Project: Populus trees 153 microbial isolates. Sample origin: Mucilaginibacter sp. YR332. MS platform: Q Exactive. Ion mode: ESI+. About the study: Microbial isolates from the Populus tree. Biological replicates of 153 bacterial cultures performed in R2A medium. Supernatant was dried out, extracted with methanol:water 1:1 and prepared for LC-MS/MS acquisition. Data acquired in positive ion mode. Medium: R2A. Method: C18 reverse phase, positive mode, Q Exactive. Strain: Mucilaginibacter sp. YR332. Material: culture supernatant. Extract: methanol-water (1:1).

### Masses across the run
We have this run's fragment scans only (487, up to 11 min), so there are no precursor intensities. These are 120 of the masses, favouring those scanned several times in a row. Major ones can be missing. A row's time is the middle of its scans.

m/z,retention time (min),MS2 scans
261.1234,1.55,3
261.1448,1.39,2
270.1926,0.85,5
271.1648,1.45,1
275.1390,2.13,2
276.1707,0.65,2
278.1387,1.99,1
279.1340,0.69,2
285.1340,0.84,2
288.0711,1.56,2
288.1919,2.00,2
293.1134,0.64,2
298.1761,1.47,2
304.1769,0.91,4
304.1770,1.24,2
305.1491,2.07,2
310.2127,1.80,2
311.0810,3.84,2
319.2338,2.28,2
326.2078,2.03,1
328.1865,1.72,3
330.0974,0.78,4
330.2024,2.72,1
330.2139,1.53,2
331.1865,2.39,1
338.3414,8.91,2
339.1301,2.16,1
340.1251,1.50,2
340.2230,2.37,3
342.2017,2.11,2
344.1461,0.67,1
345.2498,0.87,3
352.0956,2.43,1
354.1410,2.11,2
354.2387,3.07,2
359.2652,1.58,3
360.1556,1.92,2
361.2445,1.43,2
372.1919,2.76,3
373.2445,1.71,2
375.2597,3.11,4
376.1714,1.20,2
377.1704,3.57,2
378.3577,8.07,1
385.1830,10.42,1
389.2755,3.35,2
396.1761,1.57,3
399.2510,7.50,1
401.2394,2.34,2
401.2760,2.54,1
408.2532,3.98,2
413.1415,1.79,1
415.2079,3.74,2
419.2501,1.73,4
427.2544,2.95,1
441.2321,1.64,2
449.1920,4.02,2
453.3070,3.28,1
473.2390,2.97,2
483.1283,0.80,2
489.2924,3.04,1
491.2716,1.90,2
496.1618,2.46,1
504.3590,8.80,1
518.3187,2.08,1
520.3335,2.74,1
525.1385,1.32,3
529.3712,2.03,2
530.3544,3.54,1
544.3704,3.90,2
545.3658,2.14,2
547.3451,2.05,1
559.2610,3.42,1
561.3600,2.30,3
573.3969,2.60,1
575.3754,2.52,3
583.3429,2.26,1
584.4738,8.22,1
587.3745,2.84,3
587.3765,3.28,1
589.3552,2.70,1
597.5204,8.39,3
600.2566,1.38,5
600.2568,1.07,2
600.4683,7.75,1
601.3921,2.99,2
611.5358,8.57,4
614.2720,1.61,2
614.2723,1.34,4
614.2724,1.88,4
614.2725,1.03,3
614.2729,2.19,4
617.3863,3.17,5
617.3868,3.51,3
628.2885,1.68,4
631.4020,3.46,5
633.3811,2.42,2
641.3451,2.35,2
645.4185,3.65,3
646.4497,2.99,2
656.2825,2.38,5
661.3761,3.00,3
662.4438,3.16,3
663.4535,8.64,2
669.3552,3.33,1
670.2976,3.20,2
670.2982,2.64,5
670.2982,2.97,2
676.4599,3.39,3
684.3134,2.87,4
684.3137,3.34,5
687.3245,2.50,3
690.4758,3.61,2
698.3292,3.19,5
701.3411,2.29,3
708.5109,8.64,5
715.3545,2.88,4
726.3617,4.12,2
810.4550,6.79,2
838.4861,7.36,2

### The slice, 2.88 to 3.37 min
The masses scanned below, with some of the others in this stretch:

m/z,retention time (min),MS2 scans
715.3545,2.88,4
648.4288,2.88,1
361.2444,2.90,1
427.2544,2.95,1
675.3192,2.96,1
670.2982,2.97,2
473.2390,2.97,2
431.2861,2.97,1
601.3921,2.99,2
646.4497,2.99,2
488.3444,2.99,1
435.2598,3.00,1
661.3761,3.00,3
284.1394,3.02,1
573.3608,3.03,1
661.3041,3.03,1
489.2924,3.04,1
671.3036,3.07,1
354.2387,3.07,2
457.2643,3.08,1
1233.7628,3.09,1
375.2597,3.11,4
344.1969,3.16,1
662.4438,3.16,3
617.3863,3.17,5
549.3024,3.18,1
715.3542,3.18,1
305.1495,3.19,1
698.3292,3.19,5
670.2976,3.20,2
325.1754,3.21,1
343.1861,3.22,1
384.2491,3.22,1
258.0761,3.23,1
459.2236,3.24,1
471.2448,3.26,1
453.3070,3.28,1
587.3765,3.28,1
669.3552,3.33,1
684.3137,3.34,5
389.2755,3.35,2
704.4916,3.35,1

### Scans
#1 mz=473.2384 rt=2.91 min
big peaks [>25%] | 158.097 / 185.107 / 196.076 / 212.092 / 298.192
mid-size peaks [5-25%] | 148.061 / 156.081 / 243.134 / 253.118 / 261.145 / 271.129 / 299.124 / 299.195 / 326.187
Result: Assigned product ions: 298.192 C18H24N3O+, 212.092 C10H14NO4+, 185.107 C12H13N2+, 158.097 C11H12N+. C24H33N4O6+; most likely C24H32N4O6 as [M+H]+. No structure assigned.

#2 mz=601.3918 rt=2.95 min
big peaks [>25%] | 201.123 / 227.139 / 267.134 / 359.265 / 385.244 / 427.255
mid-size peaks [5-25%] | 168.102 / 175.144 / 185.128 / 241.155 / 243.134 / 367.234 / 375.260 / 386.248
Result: C28H53N6O8+; most likely C28H52N6O8 as [M+H]+. No structure assigned.
Possible structures for C28H52N6O8 [M+H]+ (probability): 0.17 CCC(=O)NCCCCCN(O)C(=O)CCC(=O)NCCCCCN(O)C(=O)CCC(=O)NCCCCCNC(C)=O (in silico); 0.06 CC(=O)NCCCCCNC(=O)CCC(=O)N(O)CCCCCNC(=O)CCC(=O)NCCCCCNC(=O)CCO; 0.77 none of these

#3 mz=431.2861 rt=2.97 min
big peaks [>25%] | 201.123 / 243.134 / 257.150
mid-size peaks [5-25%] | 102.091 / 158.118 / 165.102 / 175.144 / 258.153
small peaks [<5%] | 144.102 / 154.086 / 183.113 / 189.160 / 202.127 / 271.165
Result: Peaks explained: 257.150 C12H21N2O4+, 243.134 C11H19N2O4+, 201.123 C9H17N2O3+. Tentative composition C20H39N4O6+.

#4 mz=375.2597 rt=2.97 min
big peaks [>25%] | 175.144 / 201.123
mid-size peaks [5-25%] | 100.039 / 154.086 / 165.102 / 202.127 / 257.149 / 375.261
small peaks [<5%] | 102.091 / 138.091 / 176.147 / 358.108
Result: C17H35N4O5+; most likely C17H34N4O5 as [M+H]+. No structure assigned.
Possible structures for C17H34N4O5 [M+H]+ (probability): 0.19 CCC(=O)N(O)CCCCCNC(=O)CCC(=O)N(O)CCCCCN (in silico); 0.81 none of these

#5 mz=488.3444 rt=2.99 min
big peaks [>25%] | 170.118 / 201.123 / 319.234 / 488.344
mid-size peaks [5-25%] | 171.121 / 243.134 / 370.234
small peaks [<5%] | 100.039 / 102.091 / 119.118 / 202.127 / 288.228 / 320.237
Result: C23H46N5O6+; most likely C23H45N5O6 as [M+H]+. No structure assigned.

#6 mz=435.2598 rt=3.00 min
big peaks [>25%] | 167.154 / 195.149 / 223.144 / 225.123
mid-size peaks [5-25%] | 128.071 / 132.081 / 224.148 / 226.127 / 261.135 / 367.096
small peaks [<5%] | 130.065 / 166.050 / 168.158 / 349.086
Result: C22H35N4O5+; most likely C22H34N4O5 as [M+H]+. No structure assigned.

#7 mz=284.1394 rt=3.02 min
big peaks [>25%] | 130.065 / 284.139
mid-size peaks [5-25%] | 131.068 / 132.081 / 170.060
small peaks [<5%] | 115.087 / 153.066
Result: [M+H]+, C16H17N3O2, C1(=O)C(Cc2c[nH]c3ccccc23)NC(=O)C2CCCN12, cyclo(L-Trp-L-Pro) [level 2]

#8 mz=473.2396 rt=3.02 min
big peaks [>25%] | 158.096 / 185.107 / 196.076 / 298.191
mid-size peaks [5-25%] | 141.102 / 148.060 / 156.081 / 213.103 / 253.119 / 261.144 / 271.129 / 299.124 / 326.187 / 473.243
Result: Assigned product ions: 298.191 C18H24N3O+, 196.076 C13H10NO+, 185.107 C12H13N2+, 158.096 C11H12N+. C24H33N4O6+; most likely C24H32N4O6 as [M+H]+. No structure assigned.

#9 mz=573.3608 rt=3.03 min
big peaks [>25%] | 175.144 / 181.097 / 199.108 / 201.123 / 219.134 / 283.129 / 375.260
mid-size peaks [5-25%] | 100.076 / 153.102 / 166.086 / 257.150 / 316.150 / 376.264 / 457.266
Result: C26H49N6O8+; most likely C26H48N6O8 as [M+H]+. No structure assigned.

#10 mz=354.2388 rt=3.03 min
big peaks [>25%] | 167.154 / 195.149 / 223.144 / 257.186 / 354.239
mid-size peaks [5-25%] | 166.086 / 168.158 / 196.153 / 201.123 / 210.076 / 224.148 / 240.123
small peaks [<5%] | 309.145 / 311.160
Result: Assigned ions: 223.144 C12H19N2O2+, 167.154 C10H19N2+. C18H32N3O4+; most likely C18H31N3O4 as [M+H]+. No structure assigned.

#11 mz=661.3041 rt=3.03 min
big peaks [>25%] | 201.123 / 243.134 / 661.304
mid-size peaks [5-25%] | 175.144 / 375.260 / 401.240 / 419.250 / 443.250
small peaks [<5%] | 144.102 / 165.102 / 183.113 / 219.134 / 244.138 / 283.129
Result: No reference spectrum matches. No formula scored well.

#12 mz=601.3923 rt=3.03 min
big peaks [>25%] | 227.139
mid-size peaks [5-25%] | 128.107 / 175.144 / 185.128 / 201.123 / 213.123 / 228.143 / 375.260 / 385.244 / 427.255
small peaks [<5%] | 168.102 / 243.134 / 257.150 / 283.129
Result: Peaks explained: 375.260 C17H35N4O5+, 227.139 C11H19N2O3+, 201.123 C9H17N2O3+, 185.128 C9H17N2O2+. C28H53N6O8+; most likely C28H52N6O8 as [M+H]+. No structure assigned.
Possible structures for C28H52N6O8 [M+H]+ (probability): 0.17 CCC(=O)NCCCCCN(O)C(=O)CCC(=O)NCCCCCN(O)C(=O)CCC(=O)NCCCCCNC(C)=O (in silico); 0.06 CC(=O)NCCCCCNC(=O)CCC(=O)N(O)CCCCCNC(=O)CCC(=O)NCCCCCNC(=O)CCO; 0.77 none of these

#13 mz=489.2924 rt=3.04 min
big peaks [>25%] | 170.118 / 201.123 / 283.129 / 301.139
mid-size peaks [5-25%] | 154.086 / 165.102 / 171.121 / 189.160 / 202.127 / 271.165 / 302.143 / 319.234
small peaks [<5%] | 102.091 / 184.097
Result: C22H41N4O8+; most likely C22H40N4O8 as [M+H]+. No structure assigned.

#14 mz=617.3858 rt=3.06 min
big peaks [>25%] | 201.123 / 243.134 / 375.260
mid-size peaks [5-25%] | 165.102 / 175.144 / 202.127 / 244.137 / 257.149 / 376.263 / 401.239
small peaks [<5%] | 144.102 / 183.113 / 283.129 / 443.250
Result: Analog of deferoxamine (CC(=O)N(O)CCCCCNC(=O)CCC(=O)N(O)CCCCCNC(=O)CCC(=O)N(O)CCCCCN); mass difference +56.0262, +C3H4O. 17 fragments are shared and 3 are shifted. Likely C28H52N6O9, observed as [M+H]+. The link is tentative.

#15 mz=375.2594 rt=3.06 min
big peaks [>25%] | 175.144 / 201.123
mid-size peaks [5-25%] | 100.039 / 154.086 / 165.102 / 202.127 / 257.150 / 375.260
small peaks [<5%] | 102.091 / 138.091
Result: C17H35N4O5+; most likely C17H34N4O5 as [M+H]+. No structure assigned.
Possible structures for C17H34N4O5 [M+H]+ (probability): 0.19 CCC(=O)N(O)CCCCCNC(=O)CCC(=O)N(O)CCCCCN (in silico); 0.81 none of these

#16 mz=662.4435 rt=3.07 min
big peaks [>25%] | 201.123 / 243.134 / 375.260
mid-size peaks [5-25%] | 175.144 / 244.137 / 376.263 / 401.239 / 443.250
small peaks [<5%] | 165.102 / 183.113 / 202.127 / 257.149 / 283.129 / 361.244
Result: C30H60N7O9+; most likely C30H56N6O9 as [M+NH4]+. No structure assigned.
Possible structures for C30H56N6O9 [M+NH4]+ (probability): 0.13 CC(=O)N(O)CCCCCNC(=O)CCC(=O)N(O)CCCCCNC(=O)CCC(=O)N(O)CCCCCNC(=O)CC(C)C; 0.06 CCCC(=O)N(O)CCCCCNC(=O)CCC(=O)N(O)CCCCCNC(=O)CCC(=O)N(O)CCCCCNC(=O)CC (in silico); 0.03 CCCCC(=O)NCCCCCN(O)C(=O)CCC(=O)NCCCCCN(O)C(=O)CCC(=O)NCCCCCN(O)C(C)=O; 0.78 none of these

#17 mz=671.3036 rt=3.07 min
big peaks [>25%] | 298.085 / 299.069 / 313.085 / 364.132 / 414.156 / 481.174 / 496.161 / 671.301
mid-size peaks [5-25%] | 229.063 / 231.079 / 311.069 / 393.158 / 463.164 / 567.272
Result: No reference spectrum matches. No formula scored well.

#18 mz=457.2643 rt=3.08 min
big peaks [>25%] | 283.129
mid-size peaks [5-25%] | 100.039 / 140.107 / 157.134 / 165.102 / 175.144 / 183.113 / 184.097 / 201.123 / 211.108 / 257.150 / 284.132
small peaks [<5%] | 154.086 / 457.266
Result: Fragments: 283.129 C13H19N2O5+, 257.150 C12H21N2O4+, 201.123 C9H17N2O3+. Tentative composition C21H37N4O7+.

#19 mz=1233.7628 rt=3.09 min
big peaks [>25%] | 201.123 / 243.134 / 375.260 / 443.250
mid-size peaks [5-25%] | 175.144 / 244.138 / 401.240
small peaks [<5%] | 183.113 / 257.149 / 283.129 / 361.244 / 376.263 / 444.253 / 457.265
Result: Appears at about the same time as scan 14, and the two masses fit one molecule, C28H52N6O9, as [M+H]+ there and [2M+H]+ here. So this ion is probably C56H105N12O18+.

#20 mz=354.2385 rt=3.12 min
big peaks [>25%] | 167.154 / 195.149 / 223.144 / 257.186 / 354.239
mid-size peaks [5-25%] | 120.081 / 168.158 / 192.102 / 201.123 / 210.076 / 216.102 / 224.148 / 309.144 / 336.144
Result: C18H32N3O4+; most likely C18H31N3O4 as [M+H]+. No structure assigned.

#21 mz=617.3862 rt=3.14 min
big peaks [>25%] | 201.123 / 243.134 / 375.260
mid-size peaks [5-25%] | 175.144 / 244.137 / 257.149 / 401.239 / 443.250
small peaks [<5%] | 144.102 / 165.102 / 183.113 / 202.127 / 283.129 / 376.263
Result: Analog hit: deferoxamine | CC(=O)N(O)CCCCCNC(=O)CCC(=O)N(O)CCCCCNC(=O)CCC(=O)N(O)CCCCCN | [M+H]+ | delta +56.0262 | +C3H4O. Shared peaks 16, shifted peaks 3. So [M+H]+ of C28H52N6O9. The link is tentative.

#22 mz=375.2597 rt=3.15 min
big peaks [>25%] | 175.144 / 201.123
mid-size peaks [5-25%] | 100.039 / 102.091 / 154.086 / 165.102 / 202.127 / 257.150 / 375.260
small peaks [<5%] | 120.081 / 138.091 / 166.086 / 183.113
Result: Peaks explained: 257.150 C12H21N2O4+, 201.123 C9H17N2O3+, 175.144 C8H19N2O2+. C17H35N4O5+; most likely C17H34N4O5 as [M+H]+. No structure assigned.
Possible structures for C17H34N4O5 [M+H]+ (probability): 0.19 CCC(=O)N(O)CCCCCNC(=O)CCC(=O)N(O)CCCCCN (in silico); 0.81 none of these

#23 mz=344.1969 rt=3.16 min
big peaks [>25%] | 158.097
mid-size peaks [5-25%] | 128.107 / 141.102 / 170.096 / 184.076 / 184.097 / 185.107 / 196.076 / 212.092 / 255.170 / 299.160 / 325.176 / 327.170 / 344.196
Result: C19H26N3O3+; most likely C19H25N3O3 as [M+H]+. No structure assigned.

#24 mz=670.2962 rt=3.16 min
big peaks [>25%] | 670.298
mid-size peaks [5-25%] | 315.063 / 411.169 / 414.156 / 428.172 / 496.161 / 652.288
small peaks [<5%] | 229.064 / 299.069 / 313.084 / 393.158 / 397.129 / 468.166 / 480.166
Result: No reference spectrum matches. Formula candidates: C34H44N3O11+, score 0.15.

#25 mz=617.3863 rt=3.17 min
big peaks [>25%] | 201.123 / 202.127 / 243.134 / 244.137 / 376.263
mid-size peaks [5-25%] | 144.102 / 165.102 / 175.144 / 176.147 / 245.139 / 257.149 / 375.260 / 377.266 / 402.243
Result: C28H53N6O9+; most likely C28H52N6O9 as [M+H]+. No structure assigned. Class: Fatty Acyls.
Possible structures for C28H52N6O9 [M+H]+ (probability): 0.50 CCC(=O)NCCCCCN(O)C(=O)CCC(=O)NCCCCCN(O)C(=O)CCC(=O)NCCCCCN(O)C(C)=O; 0.50 none of these

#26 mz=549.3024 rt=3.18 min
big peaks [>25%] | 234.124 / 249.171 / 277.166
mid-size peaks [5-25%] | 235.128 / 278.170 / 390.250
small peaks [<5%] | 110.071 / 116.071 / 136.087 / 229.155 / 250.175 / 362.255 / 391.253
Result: Tentative composition C26H41N6O7+. This scan alone may not settle the call.

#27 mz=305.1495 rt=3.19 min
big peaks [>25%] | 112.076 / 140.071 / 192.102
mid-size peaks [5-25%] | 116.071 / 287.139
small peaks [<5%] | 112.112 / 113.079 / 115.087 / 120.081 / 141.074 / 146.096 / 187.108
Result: Fragment formulas: 140.071 C7H10NO2+, 112.076 C6H10NO+. C16H21N2O4+; most likely C16H20N2O4 as [M+H]+. No structure assigned. Class: Carboxylic acids and derivatives.
Possible structures for C16H20N2O4 [M+H]+ (probability): 0.28 CC(=O)N1CCCC1C(=O)NC(Cc1ccccc1)C(=O)O; 0.06 CC(=O)NC(Cc1ccccc1)C(=O)N1CCCC1C(=O)O; 0.66 none of these

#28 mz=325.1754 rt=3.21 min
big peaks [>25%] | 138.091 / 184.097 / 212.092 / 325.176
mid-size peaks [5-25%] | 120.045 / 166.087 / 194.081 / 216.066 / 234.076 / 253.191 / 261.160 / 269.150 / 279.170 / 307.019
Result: C16H25N2O5+; most likely C16H24N2O5 as [M+H]+. No structure assigned.
Possible structures for C16H24N2O5 [M+H]+ (probability): 0.14 CC(C)CNC(=O)COC(=O)CN1C(=O)C2CCCCC2C1=O; 0.04 CC(C)NC(=O)C(C)OC(=O)CN1C(=O)C2CCCCC2C1=O; 0.03 CC(C)(C)NC(=O)COC(=O)CN1C(=O)C2CCCCC2C1=O; 0.79 none of these

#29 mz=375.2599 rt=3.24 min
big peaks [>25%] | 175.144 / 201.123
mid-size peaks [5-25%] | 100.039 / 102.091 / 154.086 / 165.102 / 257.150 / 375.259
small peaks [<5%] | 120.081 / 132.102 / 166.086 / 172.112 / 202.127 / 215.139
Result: C17H35N4O5+; most likely C17H34N4O5 as [M+H]+. No structure assigned.
Possible structures for C17H34N4O5 [M+H]+ (probability): 0.19 CCC(=O)N(O)CCCCCNC(=O)CCC(=O)N(O)CCCCCN (in silico); 0.81 none of these

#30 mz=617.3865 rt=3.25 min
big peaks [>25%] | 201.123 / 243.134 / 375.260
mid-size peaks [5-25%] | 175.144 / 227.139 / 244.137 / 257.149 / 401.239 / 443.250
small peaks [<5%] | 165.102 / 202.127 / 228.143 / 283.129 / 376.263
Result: Peaks explained: 375.260 C17H35N4O5+, 243.134 C11H19N2O4+, 201.123 C9H17N2O3+, 175.144 C8H19N2O2+. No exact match. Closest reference: deferoxamine, CC(=O)N(O)CCCCCNC(=O)CCC(=O)N(O)CCCCCNC(=O)CCC(=O)N(O)CCCCCN ([M+H]+ 561.3606), shifted by +56.0262 (+C3H4O). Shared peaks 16, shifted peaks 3. So [M+H]+ of C28H52N6O9. The link is tentative.

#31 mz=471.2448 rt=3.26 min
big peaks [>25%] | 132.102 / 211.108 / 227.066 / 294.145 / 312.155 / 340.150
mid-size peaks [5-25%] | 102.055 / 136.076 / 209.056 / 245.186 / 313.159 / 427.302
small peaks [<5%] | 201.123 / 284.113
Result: Tentative composition C21H35N4O8+.

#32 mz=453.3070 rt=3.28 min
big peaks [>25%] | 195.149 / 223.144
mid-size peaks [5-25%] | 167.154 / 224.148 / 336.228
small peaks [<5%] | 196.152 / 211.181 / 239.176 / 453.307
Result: C23H41N4O5+; most likely C23H40N4O5 as [M+H]+. No structure assigned.

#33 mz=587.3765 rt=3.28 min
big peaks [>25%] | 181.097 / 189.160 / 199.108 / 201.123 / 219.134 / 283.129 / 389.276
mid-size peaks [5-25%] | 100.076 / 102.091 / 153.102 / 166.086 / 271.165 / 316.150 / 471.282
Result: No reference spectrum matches. Formula candidates: C27H51N6O8+, score 0.50. Small ions: 153.102 C8H13N2O+, 102.091 C5H12NO+, 100.076 C5H10NO+.

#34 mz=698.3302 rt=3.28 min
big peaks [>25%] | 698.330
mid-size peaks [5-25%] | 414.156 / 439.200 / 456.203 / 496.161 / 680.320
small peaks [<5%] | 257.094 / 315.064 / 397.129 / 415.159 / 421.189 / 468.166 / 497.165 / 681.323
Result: Formula only (level 4): C35H42F3N7O5, [M+H]+.

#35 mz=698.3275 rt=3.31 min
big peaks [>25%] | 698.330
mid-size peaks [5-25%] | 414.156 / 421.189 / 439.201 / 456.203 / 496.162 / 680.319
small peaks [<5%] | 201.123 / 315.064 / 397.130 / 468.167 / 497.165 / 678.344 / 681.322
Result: Level 4: C39H45FN5O4P | [M+H]+.

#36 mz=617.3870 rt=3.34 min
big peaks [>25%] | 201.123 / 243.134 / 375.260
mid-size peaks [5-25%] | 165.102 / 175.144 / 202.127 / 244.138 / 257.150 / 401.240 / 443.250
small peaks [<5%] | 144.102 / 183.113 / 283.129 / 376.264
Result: Assigned product ions: 243.134 C11H19N2O4+, 201.123 C9H17N2O3+. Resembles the [M+H]+ spectrum of deferoxamine (CC(=O)N(O)CCCCCNC(=O)CCC(=O)N(O)CCCCCNC(=O)CCC(=O)N(O)CCCCCN, m/z 561.3606); the precursor differs by +C3H4O. 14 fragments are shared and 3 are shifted. That gives C28H52N6O9 ([M+H]+). Treat the relationship as a lead only.

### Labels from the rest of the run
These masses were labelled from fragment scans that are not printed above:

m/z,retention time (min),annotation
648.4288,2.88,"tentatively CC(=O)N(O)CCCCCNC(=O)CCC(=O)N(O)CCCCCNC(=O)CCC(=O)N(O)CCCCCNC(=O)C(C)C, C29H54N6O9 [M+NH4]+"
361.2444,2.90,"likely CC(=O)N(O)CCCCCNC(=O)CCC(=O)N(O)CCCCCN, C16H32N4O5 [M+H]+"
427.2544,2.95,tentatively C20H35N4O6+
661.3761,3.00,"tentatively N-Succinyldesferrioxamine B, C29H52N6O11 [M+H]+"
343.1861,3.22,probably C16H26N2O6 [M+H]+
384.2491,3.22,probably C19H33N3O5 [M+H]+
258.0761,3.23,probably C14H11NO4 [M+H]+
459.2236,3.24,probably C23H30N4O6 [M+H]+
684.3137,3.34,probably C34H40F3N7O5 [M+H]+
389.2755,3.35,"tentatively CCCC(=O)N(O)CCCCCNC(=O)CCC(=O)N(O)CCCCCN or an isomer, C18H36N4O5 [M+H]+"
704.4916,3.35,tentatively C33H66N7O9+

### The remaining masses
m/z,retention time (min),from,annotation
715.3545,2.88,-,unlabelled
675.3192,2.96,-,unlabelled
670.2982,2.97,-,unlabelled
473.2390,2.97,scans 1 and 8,probably C24H32N4O6 [M+H]+
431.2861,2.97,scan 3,tentatively C20H39N4O6+
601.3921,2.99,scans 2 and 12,probably C28H52N6O8 [M+H]+
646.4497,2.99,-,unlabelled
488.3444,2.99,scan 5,probably C23H45N5O6 [M+H]+
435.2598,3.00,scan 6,probably C22H34N4O5 [M+H]+
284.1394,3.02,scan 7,"putatively cyclo(L-Trp-L-Pro), C16H17N3O2 [M+H]+"
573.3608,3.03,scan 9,probably C26H48N6O8 [M+H]+
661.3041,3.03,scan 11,unlabelled
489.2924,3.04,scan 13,probably C22H40N4O8 [M+H]+
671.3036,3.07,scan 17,unlabelled
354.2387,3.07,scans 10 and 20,probably C18H31N3O4 [M+H]+
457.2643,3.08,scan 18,tentatively C21H37N4O7+
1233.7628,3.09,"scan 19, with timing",probably [2M+H]+ of the molecule that gives 617.3863 (C28H52N6O9)
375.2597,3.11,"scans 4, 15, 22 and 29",probably C17H34N4O5 [M+H]+
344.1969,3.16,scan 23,probably C19H25N3O3 [M+H]+
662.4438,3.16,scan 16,probably C30H56N6O9 [M+NH4]+
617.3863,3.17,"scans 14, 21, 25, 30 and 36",probably C28H52N6O9 [M+H]+
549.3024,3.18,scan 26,tentatively C26H41N6O7+
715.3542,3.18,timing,probably [M+NH4]+ of the molecule that gives 698.3292 (C35H42F3N7O5)
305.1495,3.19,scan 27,probably C16H20N2O4 [M+H]+
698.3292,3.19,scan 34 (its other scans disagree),probably C35H42F3N7O5 [M+H]+
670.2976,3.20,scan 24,unlabelled
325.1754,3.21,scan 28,probably C16H24N2O5 [M+H]+
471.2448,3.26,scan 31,tentatively C21H35N4O8+
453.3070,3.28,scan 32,probably C23H40N4O5 [M+H]+
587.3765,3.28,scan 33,unlabelled
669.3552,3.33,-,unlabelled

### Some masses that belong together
- At 3.17 min, 2 masses probably come from one molecule, C28H52N6O9: 617.3863 [M+H]+ and 1233.7628 [2M+H]+.
- At 3.19 min, 2 masses probably come from one molecule, C35H42F3N7O5: 698.3292 [M+H]+ and 715.3542 [M+NH4]+.